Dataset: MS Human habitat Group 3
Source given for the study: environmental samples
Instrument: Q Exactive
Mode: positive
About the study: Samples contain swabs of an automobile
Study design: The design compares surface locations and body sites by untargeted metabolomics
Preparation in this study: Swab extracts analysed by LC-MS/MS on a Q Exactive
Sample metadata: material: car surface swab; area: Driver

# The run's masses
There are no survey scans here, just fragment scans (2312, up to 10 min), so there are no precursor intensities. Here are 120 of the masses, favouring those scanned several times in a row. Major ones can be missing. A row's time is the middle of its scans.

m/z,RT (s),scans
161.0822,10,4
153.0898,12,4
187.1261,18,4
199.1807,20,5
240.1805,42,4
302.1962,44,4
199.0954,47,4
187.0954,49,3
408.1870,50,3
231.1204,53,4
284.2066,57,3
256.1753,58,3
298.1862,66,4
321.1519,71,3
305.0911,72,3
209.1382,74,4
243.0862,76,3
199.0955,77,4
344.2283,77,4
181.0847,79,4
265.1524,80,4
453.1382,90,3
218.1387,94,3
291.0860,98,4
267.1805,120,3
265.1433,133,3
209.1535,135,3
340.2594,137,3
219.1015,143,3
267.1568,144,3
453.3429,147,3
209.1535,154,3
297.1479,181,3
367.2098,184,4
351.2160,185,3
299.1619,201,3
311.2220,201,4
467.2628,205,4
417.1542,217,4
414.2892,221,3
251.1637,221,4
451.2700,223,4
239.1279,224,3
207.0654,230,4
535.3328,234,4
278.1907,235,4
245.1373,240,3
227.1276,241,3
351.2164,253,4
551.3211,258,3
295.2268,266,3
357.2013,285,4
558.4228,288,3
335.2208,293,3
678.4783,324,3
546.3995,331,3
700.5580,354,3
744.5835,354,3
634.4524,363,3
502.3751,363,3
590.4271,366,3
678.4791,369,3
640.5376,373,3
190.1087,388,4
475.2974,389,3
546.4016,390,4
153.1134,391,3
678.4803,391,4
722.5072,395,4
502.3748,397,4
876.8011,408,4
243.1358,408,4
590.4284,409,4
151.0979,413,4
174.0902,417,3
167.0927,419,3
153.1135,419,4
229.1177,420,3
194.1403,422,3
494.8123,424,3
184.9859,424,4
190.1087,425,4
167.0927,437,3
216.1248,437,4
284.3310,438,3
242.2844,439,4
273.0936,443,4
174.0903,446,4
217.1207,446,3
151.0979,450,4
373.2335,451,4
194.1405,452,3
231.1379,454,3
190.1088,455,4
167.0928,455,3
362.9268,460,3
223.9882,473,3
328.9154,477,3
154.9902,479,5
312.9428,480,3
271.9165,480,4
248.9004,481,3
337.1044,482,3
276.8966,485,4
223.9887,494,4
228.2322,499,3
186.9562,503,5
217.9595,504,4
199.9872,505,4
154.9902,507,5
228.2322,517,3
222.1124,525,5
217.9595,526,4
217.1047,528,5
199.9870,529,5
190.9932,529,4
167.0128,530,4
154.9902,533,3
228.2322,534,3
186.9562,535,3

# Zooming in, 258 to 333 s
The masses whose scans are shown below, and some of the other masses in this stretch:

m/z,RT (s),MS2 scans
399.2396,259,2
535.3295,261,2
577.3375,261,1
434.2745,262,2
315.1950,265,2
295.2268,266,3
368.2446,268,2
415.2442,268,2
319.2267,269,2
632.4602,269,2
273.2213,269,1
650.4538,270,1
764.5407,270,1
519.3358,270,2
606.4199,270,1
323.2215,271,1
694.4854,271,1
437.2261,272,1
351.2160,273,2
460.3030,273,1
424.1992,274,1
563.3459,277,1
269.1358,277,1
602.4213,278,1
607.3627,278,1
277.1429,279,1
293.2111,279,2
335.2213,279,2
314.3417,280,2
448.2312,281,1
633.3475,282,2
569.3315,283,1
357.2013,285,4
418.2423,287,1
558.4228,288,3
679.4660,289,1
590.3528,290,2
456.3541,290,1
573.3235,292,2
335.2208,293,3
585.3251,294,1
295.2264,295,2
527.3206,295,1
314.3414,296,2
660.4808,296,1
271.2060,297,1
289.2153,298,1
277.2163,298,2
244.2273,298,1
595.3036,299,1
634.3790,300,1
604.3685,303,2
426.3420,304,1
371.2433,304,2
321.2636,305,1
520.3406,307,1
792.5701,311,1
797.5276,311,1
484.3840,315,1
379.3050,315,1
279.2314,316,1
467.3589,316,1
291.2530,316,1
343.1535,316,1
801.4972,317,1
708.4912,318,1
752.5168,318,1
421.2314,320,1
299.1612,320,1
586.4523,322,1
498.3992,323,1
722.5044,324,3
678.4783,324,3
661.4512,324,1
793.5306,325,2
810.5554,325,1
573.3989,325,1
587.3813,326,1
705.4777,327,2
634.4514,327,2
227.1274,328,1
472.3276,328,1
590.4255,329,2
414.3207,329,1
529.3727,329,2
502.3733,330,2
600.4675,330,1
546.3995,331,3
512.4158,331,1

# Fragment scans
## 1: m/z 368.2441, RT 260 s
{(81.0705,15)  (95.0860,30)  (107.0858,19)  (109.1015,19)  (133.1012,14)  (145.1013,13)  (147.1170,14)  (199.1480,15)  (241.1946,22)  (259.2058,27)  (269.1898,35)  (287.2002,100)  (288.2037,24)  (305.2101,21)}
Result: By mass alone: 147.1170 C11H15+, 109.1015 C8H13+, 107.0858 C8H11+, 95.0860 C7H11+, 81.0705 C6H9+. Candidate ion formulas, none certain: C20H34NO5+, score 0.49. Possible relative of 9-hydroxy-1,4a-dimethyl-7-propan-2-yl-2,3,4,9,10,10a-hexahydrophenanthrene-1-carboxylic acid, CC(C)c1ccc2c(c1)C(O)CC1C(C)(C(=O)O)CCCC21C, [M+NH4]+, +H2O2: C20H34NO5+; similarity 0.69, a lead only.

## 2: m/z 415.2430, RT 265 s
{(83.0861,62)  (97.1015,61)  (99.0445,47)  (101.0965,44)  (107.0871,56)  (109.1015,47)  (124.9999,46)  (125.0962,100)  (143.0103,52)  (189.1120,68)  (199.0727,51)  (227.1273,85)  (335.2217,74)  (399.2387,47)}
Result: By mass alone: 125.0962 C8H13O+, 109.1015 C8H13+, 99.0445 C5H7O2+, 97.1015 C7H13+, 83.0861 C6H11+.

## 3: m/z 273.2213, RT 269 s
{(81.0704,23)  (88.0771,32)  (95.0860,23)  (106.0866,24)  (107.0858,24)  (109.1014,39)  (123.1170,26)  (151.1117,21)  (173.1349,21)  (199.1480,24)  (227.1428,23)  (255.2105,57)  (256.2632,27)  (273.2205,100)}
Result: Neutral losses: H2O to 255.2105. Fragment formulas: 255.2105 C19H27+, 123.1170 C9H15+, 109.1014 C8H13+. Composition C19H29O+; not identified further.

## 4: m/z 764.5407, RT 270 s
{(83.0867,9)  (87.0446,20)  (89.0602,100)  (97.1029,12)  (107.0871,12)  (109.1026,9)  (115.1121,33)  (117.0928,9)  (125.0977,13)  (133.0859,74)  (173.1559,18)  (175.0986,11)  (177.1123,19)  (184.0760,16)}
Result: By mass alone: 115.1121 C7H15O+, 89.0602 C4H9O2+, 87.0446 C4H7O2+.

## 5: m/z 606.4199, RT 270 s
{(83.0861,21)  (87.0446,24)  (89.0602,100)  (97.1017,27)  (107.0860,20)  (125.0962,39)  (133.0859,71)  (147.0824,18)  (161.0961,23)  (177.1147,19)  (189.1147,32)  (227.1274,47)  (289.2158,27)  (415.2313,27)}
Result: By mass alone: 125.0962 C8H13O+, 97.1017 C7H13+, 89.0602 C4H9O2+, 87.0446 C4H7O2+, 83.0861 C6H11+.

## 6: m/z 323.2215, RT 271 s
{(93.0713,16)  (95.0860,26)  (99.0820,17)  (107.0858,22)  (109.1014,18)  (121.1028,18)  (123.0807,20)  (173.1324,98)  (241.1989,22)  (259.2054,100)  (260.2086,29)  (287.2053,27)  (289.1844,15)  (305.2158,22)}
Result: Neutral losses: CH2O2 + H2O to 259.2054. Fragment formulas: 259.2054 C18H27O+, 173.1324 C13H17+. C19H31O4+; most likely C19H30O4 as [M+H]+. No structure assigned.

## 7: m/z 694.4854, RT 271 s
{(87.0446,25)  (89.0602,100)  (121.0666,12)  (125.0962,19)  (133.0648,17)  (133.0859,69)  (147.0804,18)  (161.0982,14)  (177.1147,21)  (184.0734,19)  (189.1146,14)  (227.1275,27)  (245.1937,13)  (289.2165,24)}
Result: By mass alone: 125.0962 C8H13O+, 89.0602 C4H9O2+, 87.0446 C4H7O2+.

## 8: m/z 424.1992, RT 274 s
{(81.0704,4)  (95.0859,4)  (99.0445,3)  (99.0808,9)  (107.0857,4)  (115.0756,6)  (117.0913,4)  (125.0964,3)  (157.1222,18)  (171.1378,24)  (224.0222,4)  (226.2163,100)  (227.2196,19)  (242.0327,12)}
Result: Fragment formulas: 226.2163 C14H28NO+, 171.1378 C10H19O2+. [M+H]+ of C18H33NO8S; a weak lead is 4-[2-(dodecanoylamino)ethoxy]-4-oxo-3-sulfobutanoic acid, CCCCCCCCCCCC(=O)NCCOC(=O)C(CC(=O)O)S(=O)(=O)O or something close to it.
Chance of each structure for C18H33NO8S [M+H]+:
4-[2-(dodecanoylamino)ethoxy]-4-oxo-3-sulfobutanoic acid, CCCCCCCCCCCC(=O)NCCOC(=O)C(CC(=O)O)S(=O)(=O)O: 0.18
4-[2-(dodecanoylamino)ethoxy]-4-oxo-2-sulfobutanoic acid, CCCCCCCCCCCC(=O)NCCOC(=O)CC(C(=O)O)S(=O)(=O)O: 0.10
none of these: 0.72

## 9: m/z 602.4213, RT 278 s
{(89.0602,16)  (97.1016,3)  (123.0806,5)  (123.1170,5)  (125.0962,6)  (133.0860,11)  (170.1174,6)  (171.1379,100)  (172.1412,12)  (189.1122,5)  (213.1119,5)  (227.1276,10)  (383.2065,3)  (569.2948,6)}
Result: By mass alone: 125.0962 C8H13O+, 123.1170 C9H15+, 123.0806 C8H11O+, 89.0602 C4H9O2+.

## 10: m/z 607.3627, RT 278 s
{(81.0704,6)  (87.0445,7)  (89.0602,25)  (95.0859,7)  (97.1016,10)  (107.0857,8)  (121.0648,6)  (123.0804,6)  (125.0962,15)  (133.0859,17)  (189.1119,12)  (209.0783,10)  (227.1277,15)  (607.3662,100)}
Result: By mass alone: 125.0962 C8H13O+, 107.0857 C8H11+, 97.1016 C7H13+, 95.0859 C7H11+, 89.0602 C4H9O2+.

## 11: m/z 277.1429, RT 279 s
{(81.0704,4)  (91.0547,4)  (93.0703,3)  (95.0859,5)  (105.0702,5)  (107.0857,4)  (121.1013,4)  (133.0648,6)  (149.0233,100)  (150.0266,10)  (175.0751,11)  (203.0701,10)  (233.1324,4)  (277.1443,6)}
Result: Best ion formula, uncertain: C16H21O4+. A better scan would help confirm this.

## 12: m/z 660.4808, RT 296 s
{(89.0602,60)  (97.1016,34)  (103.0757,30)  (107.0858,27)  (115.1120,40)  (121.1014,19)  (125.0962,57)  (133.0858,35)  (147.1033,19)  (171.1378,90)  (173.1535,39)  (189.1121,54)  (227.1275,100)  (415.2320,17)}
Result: By mass alone: 125.0962 C8H13O+, 115.1120 C7H15O+, 103.0757 C5H11O2+, 97.1016 C7H13+, 89.0602 C4H9O2+.

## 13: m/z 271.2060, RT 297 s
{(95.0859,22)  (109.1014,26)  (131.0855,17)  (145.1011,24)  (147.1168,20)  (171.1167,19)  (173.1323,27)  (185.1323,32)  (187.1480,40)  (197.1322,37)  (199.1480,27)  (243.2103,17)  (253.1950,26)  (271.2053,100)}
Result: Fragment formulas: 253.1950 C19H25+, 199.1480 C15H19+, 197.1322 C15H17+, 187.1480 C14H19+, 185.1323 C14H17+, 173.1323 C13H17+. Composition C19H27O+; not identified further.

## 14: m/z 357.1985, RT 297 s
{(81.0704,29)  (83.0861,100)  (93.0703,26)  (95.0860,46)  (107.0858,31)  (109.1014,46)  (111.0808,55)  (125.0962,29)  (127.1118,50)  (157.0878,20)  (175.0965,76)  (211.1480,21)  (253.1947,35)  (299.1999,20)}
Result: By mass alone: 127.1118 C8H15O+, 111.0808 C7H11O+, 109.1014 C8H13+, 95.0860 C7H11+, 83.0861 C6H11+.

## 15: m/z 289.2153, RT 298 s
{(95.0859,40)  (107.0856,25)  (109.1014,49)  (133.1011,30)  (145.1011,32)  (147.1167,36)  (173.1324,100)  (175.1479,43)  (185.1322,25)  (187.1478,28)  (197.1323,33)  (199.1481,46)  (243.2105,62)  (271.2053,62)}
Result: Assigned ions: 271.2053 C19H27O+, 173.1324 C13H17+. [M+H]+ of C19H28O2. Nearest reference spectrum androstanedione, O=C1CCC2C3CCC4CC(=O)CCC4(C)C3CCC12C; the fit is partial, so an isomer is as likely. Belongs to Lipids and lipid-like molecules / Steroids and steroid derivatives.

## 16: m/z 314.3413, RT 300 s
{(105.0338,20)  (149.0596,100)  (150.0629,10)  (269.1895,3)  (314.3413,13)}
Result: Best ion formula, uncertain: C20H44NO+. A better scan would help confirm this. Much of the strong signal is not assigned to this ion.

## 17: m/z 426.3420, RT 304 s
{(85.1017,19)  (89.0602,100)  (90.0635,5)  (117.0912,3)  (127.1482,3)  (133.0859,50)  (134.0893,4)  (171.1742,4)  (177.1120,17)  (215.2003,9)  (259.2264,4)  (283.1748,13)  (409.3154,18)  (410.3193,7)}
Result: Neutral losses: NH3 to 409.3154. Assigned product ions: 409.3154 C21H45O7+, 89.0602 C4H9O2+, 85.1017 C6H13+. Tentatively CCCCCCCCCOCCOCCOCCOCCOCCOCCO (C21H44O7, [M+NH4]+). Likely class: Organooxygen compounds.
Chance of each structure for C21H44O7 [M+NH4]+:
CCCCCCCCCOCCOCCOCCOCCOCCOCCO: 0.65
none of these: 0.35

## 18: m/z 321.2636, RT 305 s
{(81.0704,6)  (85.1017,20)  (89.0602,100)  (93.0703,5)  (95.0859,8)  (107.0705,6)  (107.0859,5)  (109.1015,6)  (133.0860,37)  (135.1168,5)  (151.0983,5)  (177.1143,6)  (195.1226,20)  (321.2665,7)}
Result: [M+H]+ of C17H36O5; a weak lead is 2-[2-[2-(2-nonoxyethoxy)ethoxy]ethoxy]ethanol, CCCCCCCCCOCCOCCOCCOCCO or something close to it. Likely class: Organooxygen compounds.
Chance of each structure for C17H36O5 [M+H]+:
2-[2-[2-(2-nonoxyethoxy)ethoxy]ethoxy]ethanol, CCCCCCCCCOCCOCCOCCOCCO: 0.20
none of these: 0.80

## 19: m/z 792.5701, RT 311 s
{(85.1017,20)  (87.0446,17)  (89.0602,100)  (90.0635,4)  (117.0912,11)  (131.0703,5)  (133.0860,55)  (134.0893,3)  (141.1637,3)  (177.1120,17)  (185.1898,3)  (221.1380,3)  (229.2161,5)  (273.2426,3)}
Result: [M+NH4]+ of C38H78O15; a weak lead is CCCCCCCCCCOCCOCCOCCOCCOCCOCCOCCOCCOCCOCCOCCOCCOCCOCCO or something close to it. Likely class: Organooxygen compounds. A better scan would help confirm this.

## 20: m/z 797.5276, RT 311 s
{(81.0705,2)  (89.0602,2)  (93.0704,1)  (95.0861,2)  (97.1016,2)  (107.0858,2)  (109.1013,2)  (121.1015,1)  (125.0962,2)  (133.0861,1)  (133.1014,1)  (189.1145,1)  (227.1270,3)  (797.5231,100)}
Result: Elutes with scan 19, and the two masses fit one molecule, C38H78O15, as [M+NH4]+ there and [M+Na]+ here. Going by this scan only: By mass alone: 125.0962 C8H13O+, 107.0858 C8H11+, 95.0861 C7H11+, 89.0602 C4H9O2+, 81.0705 C6H9+.

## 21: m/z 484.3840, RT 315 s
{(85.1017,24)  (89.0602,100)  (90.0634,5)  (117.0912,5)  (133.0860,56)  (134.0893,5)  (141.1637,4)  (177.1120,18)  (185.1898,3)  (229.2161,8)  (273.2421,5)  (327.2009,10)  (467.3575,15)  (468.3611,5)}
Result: Neutral losses: NH3 to 467.3575. Assigned product ions: 89.0602 C4H9O2+, 85.1017 C6H13+. [M+NH4]+ of C24H50O8; a weak lead is CCCCCCCCCCOCCOCCOCCOCCOCCOCCOCCO or something close to it. Likely class: Organooxygen compounds.

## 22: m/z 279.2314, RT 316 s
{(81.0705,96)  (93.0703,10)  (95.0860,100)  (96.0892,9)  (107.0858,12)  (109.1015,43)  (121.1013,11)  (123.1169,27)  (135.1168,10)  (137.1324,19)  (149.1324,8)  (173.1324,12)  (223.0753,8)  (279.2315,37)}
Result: Assigned ions: 95.0860 C7H11+, 81.0705 C6H9+. FA 18:3, C18H30O2, [M+H]+ (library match). (fatty acid)

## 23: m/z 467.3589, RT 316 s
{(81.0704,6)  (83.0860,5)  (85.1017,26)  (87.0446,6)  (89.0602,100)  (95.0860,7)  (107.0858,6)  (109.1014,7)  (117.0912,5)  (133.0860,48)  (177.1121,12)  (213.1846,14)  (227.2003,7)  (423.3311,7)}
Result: Comes out with scan 21, and together they fit one molecule, C24H50O8, as [M+NH4]+ there and [M+H]+ here. So this ion is probably C24H51O8+.
Chance of each structure for C24H50O8 [M+H]+:
CCCCCCCCCCOCCOCCOCCOCCOCCOCCOCCO: 0.17
none of these: 0.83

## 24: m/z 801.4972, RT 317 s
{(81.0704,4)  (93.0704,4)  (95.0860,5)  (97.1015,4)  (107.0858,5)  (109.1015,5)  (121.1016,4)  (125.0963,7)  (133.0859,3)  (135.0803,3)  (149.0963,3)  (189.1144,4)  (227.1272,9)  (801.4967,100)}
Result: C40H74NaO14+; most likely C40H74O14 as [M+Na]+. No structure assigned. This ion alone may not settle the call.

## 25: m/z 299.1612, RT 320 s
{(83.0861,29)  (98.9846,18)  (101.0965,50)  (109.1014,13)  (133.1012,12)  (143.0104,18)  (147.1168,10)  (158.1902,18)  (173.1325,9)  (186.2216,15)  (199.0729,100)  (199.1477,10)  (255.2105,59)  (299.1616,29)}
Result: Fragment formulas: 199.0729 C6H16O5P+, 143.0104 C2H8O5P+, 109.1014 C8H13+, 101.0965 C6H13O+, 98.9846 H4O4P+, 83.0861 C6H11+. [M+H]+ of C12H27O6P; probably Bis(2-butoxyethyl) hydrogen phosphate, CCCCOCCOP(=O)(O)OCCOCCCC or a near isomer. Likely class: Organic phosphoric acids and derivatives.
Chance of each structure for C12H27O6P [M+H]+:
Bis(2-butoxyethyl) hydrogen phosphate, CCCCOCCOP(=O)(O)OCCOCCCC: 0.15
none of these: 0.85

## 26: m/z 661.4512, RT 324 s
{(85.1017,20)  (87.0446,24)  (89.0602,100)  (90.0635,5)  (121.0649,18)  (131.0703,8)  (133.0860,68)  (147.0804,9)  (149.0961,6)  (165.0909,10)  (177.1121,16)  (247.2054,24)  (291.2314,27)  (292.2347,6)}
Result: Assigned product ions: 291.2314 C19H31O2+, 89.0602 C4H9O2+, 87.0446 C4H7O2+. [M+H]+ of C35H64O11; a weak lead is CCCCCCCCCc1ccc(OCCOCCOCCOCCOCCOCCOCCOCCOCCOCCO)cc1 or something close to it. Likely class: Phenol ethers.
Chance of each structure for C35H64O11 [M+H]+:
CCCCCCCCCc1ccc(OCCOCCOCCOCCOCCOCCOCCOCCOCCOCCO)cc1: 0.28
CC(C)C(C)CC(C)(C)c1ccc(OCCOCCOCCOCCOCCOCCOCCOCCOCCOCCO)cc1: 0.07
CCCCCCC(C)(C)c1ccc(OCCOCCOCCOCCOCCOCCOCCOCCOCCOCCO)cc1: 0.03
CCC(C)CCC(CC)c1ccc(OCCOCCOCCOCCOCCOCCOCCOCCOCCOCCO)cc1: 0.03
CC(C)CCCCCCc1ccc(OCCOCCOCCOCCOCCOCCOCCOCCOCCOCCO)cc1: 0.03
none of these: 0.56

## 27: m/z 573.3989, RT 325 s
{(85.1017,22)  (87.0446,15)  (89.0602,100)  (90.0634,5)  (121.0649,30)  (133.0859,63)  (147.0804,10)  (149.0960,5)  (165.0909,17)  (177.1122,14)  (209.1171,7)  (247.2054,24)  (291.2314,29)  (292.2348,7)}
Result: Peaks explained: 291.2314 C19H31O2+, 121.0649 C8H9O+. [M+H]+ of C31H56O9; a weak lead is CCCCCCCCCc1ccc(OCCOCCOCCOCCOCCOCCOCCOCCO)cc1 or something close to it. Likely class: Phenol ethers.
Chance of each structure for C31H56O9 [M+H]+:
CCCCCCCCCc1ccc(OCCOCCOCCOCCOCCOCCOCCOCCO)cc1: 0.25
CCCCCCC(C)(C)c1ccc(OCCOCCOCCOCCOCCOCCOCCOCCO)cc1: 0.06
CCC(C)CCC(CC)c1ccc(OCCOCCOCCOCCOCCOCCOCCOCCO)cc1: 0.03
none of these: 0.66

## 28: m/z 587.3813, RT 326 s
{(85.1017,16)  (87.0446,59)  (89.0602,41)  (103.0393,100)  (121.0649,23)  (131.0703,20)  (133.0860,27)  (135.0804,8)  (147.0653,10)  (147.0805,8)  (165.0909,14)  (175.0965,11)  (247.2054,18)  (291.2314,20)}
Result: Assigned ions: 103.0393 C4H7O3+, 87.0446 C4H7O2+. Likely CCCCCCCCCc1ccc(OCCOCCOCCOCCOCCOCCOCCOCC(=O)O)cc1 (C31H54O10, [M+H]+).
Chance of each structure for C31H54O10 [M+H]+:
CCCCCCCCCc1ccc(OCCOCCOCCOCCOCCOCCOCCOCC(=O)O)cc1: 0.71
none of these: 0.29

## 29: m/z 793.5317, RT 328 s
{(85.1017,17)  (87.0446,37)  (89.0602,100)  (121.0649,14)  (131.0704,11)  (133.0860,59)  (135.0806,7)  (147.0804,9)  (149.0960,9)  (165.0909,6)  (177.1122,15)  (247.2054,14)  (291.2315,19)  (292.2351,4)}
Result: [M+H]+ of C41H76O14; a weak lead is CCCCCCCCCc1ccc(OCCOCCOCCOCCOCCOCCOCCOCCOCCOCCOCCOCCOCCO)cc1 or something close to it. Likely class: Phenol ethers.
Chance of each structure for C41H76O14 [M+H]+:
CCCCCCCCCc1ccc(OCCOCCOCCOCCOCCOCCOCCOCCOCCOCCOCCOCCOCCO)cc1: 0.31
CCC(C)CCC(CC)c1ccc(OCCOCCOCCOCCOCCOCCOCCOCCOCCOCCOCCOCCOCCO)cc1: 0.05
CCCCCCC(C)(C)c1ccc(OCCOCCOCCOCCOCCOCCOCCOCCOCCOCCOCCOCCOCCO)cc1: 0.03
none of these: 0.61

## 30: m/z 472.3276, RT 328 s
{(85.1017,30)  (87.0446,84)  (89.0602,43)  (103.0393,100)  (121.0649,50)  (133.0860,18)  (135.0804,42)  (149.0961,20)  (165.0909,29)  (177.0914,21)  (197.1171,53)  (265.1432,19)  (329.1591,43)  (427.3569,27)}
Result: Fragments: 103.0393 C4H7O3+, 87.0446 C4H7O2+. [M+NH4]+ of C25H42O7; a weak lead is CCCCCCCCCc1ccc(OCCOCCOCCOCCOCC(=O)O)cc1 or something close to it.
Chance of each structure for C25H42O7 [M+NH4]+:
CCCCCCCCCc1ccc(OCCOCCOCCOCCOCC(=O)O)cc1: 0.21
CCC(C)CCC(CC)c1ccc(OCCOCCOCCOCCOCC(=O)O)cc1: 0.09
CCCCCCC(C)(C)c1ccc(OCCOCCOCCOCCOCC(=O)O)cc1 (in silico): 0.05
none of these: 0.65

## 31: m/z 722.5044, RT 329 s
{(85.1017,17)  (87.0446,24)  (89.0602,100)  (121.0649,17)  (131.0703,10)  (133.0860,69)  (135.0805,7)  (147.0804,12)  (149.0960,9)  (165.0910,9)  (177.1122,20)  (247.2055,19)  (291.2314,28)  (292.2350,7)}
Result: Assigned ions: 291.2314 C19H31O2+, 177.1122 C8H17O4+, 89.0602 C4H9O2+, 87.0446 C4H7O2+. [M+NH4]+ of C37H68O12; a weak lead is CCCCCCCCCc1ccc(OCCOCCOCCOCCOCCOCCOCCOCCOCCOCCOCCO)cc1 or something close to it. Likely class: Phenol ethers.
Chance of each structure for C37H68O12 [M+NH4]+:
CCCCCCCCCc1ccc(OCCOCCOCCOCCOCCOCCOCCOCCOCCOCCOCCO)cc1: 0.37
CCCCCCC(C)(C)c1ccc(OCCOCCOCCOCCOCCOCCOCCOCCOCCOCCOCCO)cc1: 0.11
CCC(C)CCC(CC)c1ccc(OCCOCCOCCOCCOCCOCCOCCOCCOCCOCCOCCO)cc1: 0.06
none of these: 0.46

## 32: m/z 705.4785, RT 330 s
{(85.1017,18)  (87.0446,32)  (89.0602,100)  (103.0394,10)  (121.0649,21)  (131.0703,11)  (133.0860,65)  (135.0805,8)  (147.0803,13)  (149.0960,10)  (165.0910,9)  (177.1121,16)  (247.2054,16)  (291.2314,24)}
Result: Appears at about the same time as scan 31, and together they fit one molecule, C37H68O12, as [M+NH4]+ there and [M+H]+ here. Fragments: 89.0602 C4H9O2+, 87.0446 C4H7O2+. [M+H]+ of C37H68O12; a weak lead is CCCCCCCCCc1ccc(OCCOCCOCCOCCOCCOCCOCCOCCOCCOCCOCCO)cc1 or something close to it. Likely class: Phenol ethers.
Chance of each structure for C37H68O12 [M+H]+:
CCCCCCCCCc1ccc(OCCOCCOCCOCCOCCOCCOCCOCCOCCOCCOCCO)cc1: 0.38
CCCCCCC(C)(C)c1ccc(OCCOCCOCCOCCOCCOCCOCCOCCOCCOCCOCCO)cc1: 0.04
CCC(C)CCC(CC)c1ccc(OCCOCCOCCOCCOCCOCCOCCOCCOCCOCCOCCO)cc1: 0.03
none of these: 0.55

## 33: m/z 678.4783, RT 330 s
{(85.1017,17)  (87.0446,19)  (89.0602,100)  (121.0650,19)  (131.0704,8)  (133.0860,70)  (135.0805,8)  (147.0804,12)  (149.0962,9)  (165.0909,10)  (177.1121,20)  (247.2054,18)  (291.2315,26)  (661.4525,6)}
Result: Comes out with scan 26, and the two masses fit one molecule, C35H64O11, as [M+H]+ there and [M+NH4]+ here. Assigned product ions: 291.2315 C19H31O2+, 247.2054 C17H27O+, 177.1121 C8H17O4+, 121.0650 C8H9O+, 89.0602 C4H9O2+, 87.0446 C4H7O2+. [M+NH4]+ of C35H64O11; a weak lead is CCCCCCCCCc1ccc(OCCOCCOCCOCCOCCOCCOCCOCCOCCOCCO)cc1 or something close to it. Likely class: Phenol ethers.
Chance of each structure for C35H64O11 [M+NH4]+:
CCCCCCCCCc1ccc(OCCOCCOCCOCCOCCOCCOCCOCCOCCOCCO)cc1: 0.18
CCCCCCC(C)(C)c1ccc(OCCOCCOCCOCCOCCOCCOCCOCCOCCOCCO)cc1: 0.14
CC(C)CC(C)CC(C)c1ccc(OCCOCCOCCOCCOCCOCCOCCOCCOCCOCCO)cc1: 0.06
none of these: 0.62

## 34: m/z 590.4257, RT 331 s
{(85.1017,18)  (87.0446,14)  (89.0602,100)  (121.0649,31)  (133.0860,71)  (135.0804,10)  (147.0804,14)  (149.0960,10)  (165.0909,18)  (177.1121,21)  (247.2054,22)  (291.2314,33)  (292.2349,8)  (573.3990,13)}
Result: Comes out with scan 27, and the two masses fit one molecule, C31H56O9, as [M+H]+ there and [M+NH4]+ here. Neutral losses: NH3 to 573.3990. Assigned product ions: 291.2314 C19H31O2+, 121.0649 C8H9O+. [M+NH4]+ of C31H56O9; a weak lead is CCCCCCCCCc1ccc(OCCOCCOCCOCCOCCOCCOCCOCCO)cc1 or something close to it. Likely class: Phenol ethers.
Chance of each structure for C31H56O9 [M+NH4]+:
CCCCCCCCCc1ccc(OCCOCCOCCOCCOCCOCCOCCOCCO)cc1: 0.30
CCCCCCC(C)(C)c1ccc(OCCOCCOCCOCCOCCOCCOCCOCCO)cc1: 0.20
none of these: 0.50

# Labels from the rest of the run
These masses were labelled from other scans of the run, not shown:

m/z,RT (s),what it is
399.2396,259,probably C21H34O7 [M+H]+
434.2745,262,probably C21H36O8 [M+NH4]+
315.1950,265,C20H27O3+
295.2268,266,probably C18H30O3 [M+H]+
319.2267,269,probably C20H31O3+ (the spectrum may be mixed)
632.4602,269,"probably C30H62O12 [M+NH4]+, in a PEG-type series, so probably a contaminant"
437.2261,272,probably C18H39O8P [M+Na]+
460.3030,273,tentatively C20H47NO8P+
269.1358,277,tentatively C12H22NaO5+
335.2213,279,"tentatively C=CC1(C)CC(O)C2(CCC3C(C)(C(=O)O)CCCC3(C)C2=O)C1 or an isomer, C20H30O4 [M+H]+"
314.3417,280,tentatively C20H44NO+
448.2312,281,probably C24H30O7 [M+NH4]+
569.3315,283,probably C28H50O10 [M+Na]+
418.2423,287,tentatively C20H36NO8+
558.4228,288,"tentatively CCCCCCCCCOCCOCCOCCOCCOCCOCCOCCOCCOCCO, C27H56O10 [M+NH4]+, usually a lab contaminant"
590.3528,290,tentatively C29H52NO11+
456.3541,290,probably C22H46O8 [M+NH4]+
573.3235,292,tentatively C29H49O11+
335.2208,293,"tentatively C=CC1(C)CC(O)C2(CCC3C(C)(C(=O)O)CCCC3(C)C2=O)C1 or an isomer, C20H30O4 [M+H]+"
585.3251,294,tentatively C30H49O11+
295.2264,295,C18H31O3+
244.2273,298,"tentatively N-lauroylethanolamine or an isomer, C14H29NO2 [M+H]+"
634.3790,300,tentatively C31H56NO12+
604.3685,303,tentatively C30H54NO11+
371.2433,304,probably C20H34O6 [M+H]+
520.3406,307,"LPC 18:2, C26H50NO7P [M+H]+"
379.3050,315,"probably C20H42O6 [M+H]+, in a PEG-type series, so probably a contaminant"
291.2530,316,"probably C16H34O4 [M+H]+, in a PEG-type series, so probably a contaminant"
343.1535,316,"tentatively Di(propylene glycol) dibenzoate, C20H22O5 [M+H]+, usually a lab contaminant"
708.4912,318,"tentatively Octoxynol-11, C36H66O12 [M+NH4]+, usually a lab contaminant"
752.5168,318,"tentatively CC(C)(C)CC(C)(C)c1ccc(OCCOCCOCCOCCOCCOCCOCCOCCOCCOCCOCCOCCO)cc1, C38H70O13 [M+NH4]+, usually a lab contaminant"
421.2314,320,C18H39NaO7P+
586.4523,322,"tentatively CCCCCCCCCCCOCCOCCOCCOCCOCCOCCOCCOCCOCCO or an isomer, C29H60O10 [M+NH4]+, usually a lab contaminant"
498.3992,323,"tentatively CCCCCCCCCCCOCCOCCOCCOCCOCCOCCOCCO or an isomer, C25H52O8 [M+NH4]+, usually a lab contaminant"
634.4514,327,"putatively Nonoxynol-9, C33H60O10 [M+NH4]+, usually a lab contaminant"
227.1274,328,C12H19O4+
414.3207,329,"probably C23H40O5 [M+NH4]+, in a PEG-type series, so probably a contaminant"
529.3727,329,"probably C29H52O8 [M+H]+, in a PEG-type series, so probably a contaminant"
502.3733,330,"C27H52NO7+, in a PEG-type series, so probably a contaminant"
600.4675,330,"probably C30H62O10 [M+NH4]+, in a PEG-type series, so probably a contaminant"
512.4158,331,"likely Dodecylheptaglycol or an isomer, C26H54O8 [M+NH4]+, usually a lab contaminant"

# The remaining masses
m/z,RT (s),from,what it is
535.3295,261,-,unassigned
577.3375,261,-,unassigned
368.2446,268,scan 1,unassigned
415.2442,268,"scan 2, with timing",probably [M+H]+ of the molecule that gives 437.2261 (C18H39O8P)
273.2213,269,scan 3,probably C19H29O+
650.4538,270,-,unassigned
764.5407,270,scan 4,unassigned
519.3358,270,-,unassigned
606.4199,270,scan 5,unassigned
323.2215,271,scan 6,probably C19H30O4 [M+H]+
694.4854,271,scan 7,unassigned
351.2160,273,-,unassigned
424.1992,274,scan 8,"tentatively 4-[2-(dodecanoylamino)ethoxy]-4-oxo-3-sulfobutanoic acid or an isomer, C18H33NO8S [M+H]+"
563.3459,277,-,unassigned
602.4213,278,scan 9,unassigned
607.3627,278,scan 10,unassigned
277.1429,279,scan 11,tentatively C16H21O4+
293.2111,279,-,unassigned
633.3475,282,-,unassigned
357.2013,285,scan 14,unassigned
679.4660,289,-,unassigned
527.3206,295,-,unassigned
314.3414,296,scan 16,tentatively C20H44NO+ (the spectrum may be mixed)
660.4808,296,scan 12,unassigned
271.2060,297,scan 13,C19H27O+
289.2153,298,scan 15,"tentatively androstanedione or an isomer, C19H28O2 [M+H]+"
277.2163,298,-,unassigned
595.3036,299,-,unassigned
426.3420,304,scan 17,"tentatively CCCCCCCCCOCCOCCOCCOCCOCCOCCO, C21H44O7 [M+NH4]+, usually a lab contaminant"
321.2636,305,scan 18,"tentatively 2-[2-[2-(2-nonoxyethoxy)ethoxy]ethoxy]ethanol or an isomer, C17H36O5 [M+H]+, usually a lab contaminant"
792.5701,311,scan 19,"tentatively CCCCCCCCCCOCCOCCOCCOCCOCCOCCOCCOCCOCCOCCOCCOCCOCCOCCO or an isomer, C38H78O15 [M+NH4]+, usually a lab contaminant"
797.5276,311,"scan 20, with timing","probably [M+Na]+ of the molecule that gives 792.5701 (C38H78O15), usually a lab contaminant"
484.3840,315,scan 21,"tentatively CCCCCCCCCCOCCOCCOCCOCCOCCOCCOCCO or an isomer, C24H50O8 [M+NH4]+, usually a lab contaminant"
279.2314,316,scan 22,"putatively FA 18:3, C18H30O2 [M+H]+"
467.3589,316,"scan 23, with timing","probably [M+H]+ of the molecule that gives 484.3840 (tentatively CCCCCCCCCCOCCOCCOCCOCCOCCOCCOCCO or an isomer), usually a lab contaminant"
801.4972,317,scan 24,probably C40H74O14 [M+Na]+
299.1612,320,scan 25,"likely Bis(2-butoxyethyl) hydrogen phosphate or an isomer, C12H27O6P [M+H]+, usually a lab contaminant"
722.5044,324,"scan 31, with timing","probably [M+NH4]+ of the molecule that gives 705.4777 (C37H68O12), usually a lab contaminant"
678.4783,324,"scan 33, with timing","probably [M+NH4]+ of the molecule that gives 661.4512 (C35H64O11), usually a lab contaminant"
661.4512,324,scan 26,"tentatively CCCCCCCCCc1ccc(OCCOCCOCCOCCOCCOCCOCCOCCOCCOCCO)cc1 or an isomer, C35H64O11 [M+H]+, usually a lab contaminant"
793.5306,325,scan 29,"tentatively CCCCCCCCCc1ccc(OCCOCCOCCOCCOCCOCCOCCOCCOCCOCCOCCOCCOCCO)cc1 or an isomer, C41H76O14 [M+H]+, usually a lab contaminant"
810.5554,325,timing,"probably [M+NH4]+ of the molecule that gives 793.5306 (C41H76O14), usually a lab contaminant"
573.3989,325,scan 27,"tentatively CCCCCCCCCc1ccc(OCCOCCOCCOCCOCCOCCOCCOCCO)cc1 or an isomer, C31H56O9 [M+H]+, usually a lab contaminant"
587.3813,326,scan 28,"likely CCCCCCCCCc1ccc(OCCOCCOCCOCCOCCOCCOCCOCC(=O)O)cc1, C31H54O10 [M+H]+, usually a lab contaminant"
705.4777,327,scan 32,"tentatively CCCCCCCCCc1ccc(OCCOCCOCCOCCOCCOCCOCCOCCOCCOCCOCCO)cc1 or an isomer, C37H68O12 [M+H]+, usually a lab contaminant"
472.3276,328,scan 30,"tentatively CCCCCCCCCc1ccc(OCCOCCOCCOCCOCC(=O)O)cc1 or an isomer, C25H42O7 [M+NH4]+, usually a lab contaminant"
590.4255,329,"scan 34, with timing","probably [M+NH4]+ of the molecule that gives 573.3989 (tentatively CCCCCCCCCc1ccc(OCCOCCOCCOCCOCCOCCOCCOCCO)cc1 or an isomer), usually a lab contaminant"
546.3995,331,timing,"probably [M+NH4]+ of the molecule that gives 529.3727 (C29H52O8), in a PEG-type series, so probably a contaminant"

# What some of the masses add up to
- At 272 s, 2 masses probably come from one molecule, C18H39O8P: 437.2261 [M+Na]+ and 415.2442 [M+H]+.
- At 311 s, 2 masses probably come from one molecule, tentatively CCCCCCCCCCOCCOCCOCCOCCOCCOCCOCCOCCOCCOCCOCCOCCOCCOCCO or an isomer (C38H78O15), usually a lab contaminant: 792.5701 [M+NH4]+ and 797.5276 [M+Na]+.
- At 315 s, 2 masses probably come from one molecule, tentatively CCCCCCCCCCOCCOCCOCCOCCOCCOCCOCCO or an isomer (C24H50O8), usually a lab contaminant: 484.3840 [M+NH4]+ and 467.3589 [M+H]+.
- At 324 s, 2 masses probably come from one molecule, tentatively CCCCCCCCCc1ccc(OCCOCCOCCOCCOCCOCCOCCOCCOCCOCCO)cc1 or an isomer (C35H64O11), usually a lab contaminant: 661.4512 [M+H]+ and 678.4783 [M+NH4]+.
- At 325 s, 2 masses probably come from one molecule, tentatively CCCCCCCCCc1ccc(OCCOCCOCCOCCOCCOCCOCCOCCOCCOCCOCCOCCOCCO)cc1 or an isomer (C41H76O14), usually a lab contaminant: 793.5306 [M+H]+ and 810.5554 [M+NH4]+.
- At 325 s, 2 masses probably come from one molecule, tentatively CCCCCCCCCc1ccc(OCCOCCOCCOCCOCCOCCOCCOCCO)cc1 or an isomer (C31H56O9), usually a lab contaminant: 573.3989 [M+H]+ and 590.4255 [M+NH4]+.
- At 327 s, 2 masses probably come from one molecule, tentatively CCCCCCCCCc1ccc(OCCOCCOCCOCCOCCOCCOCCOCCOCCOCCOCCO)cc1 or an isomer (C37H68O12), usually a lab contaminant: 705.4777 [M+H]+ and 722.5044 [M+NH4]+.
- At 329 s, 2 masses probably come from one molecule, C29H52O8, in a PEG-type series, so probably a contaminant: 529.3727 [M+H]+ and 546.3995 [M+NH4]+.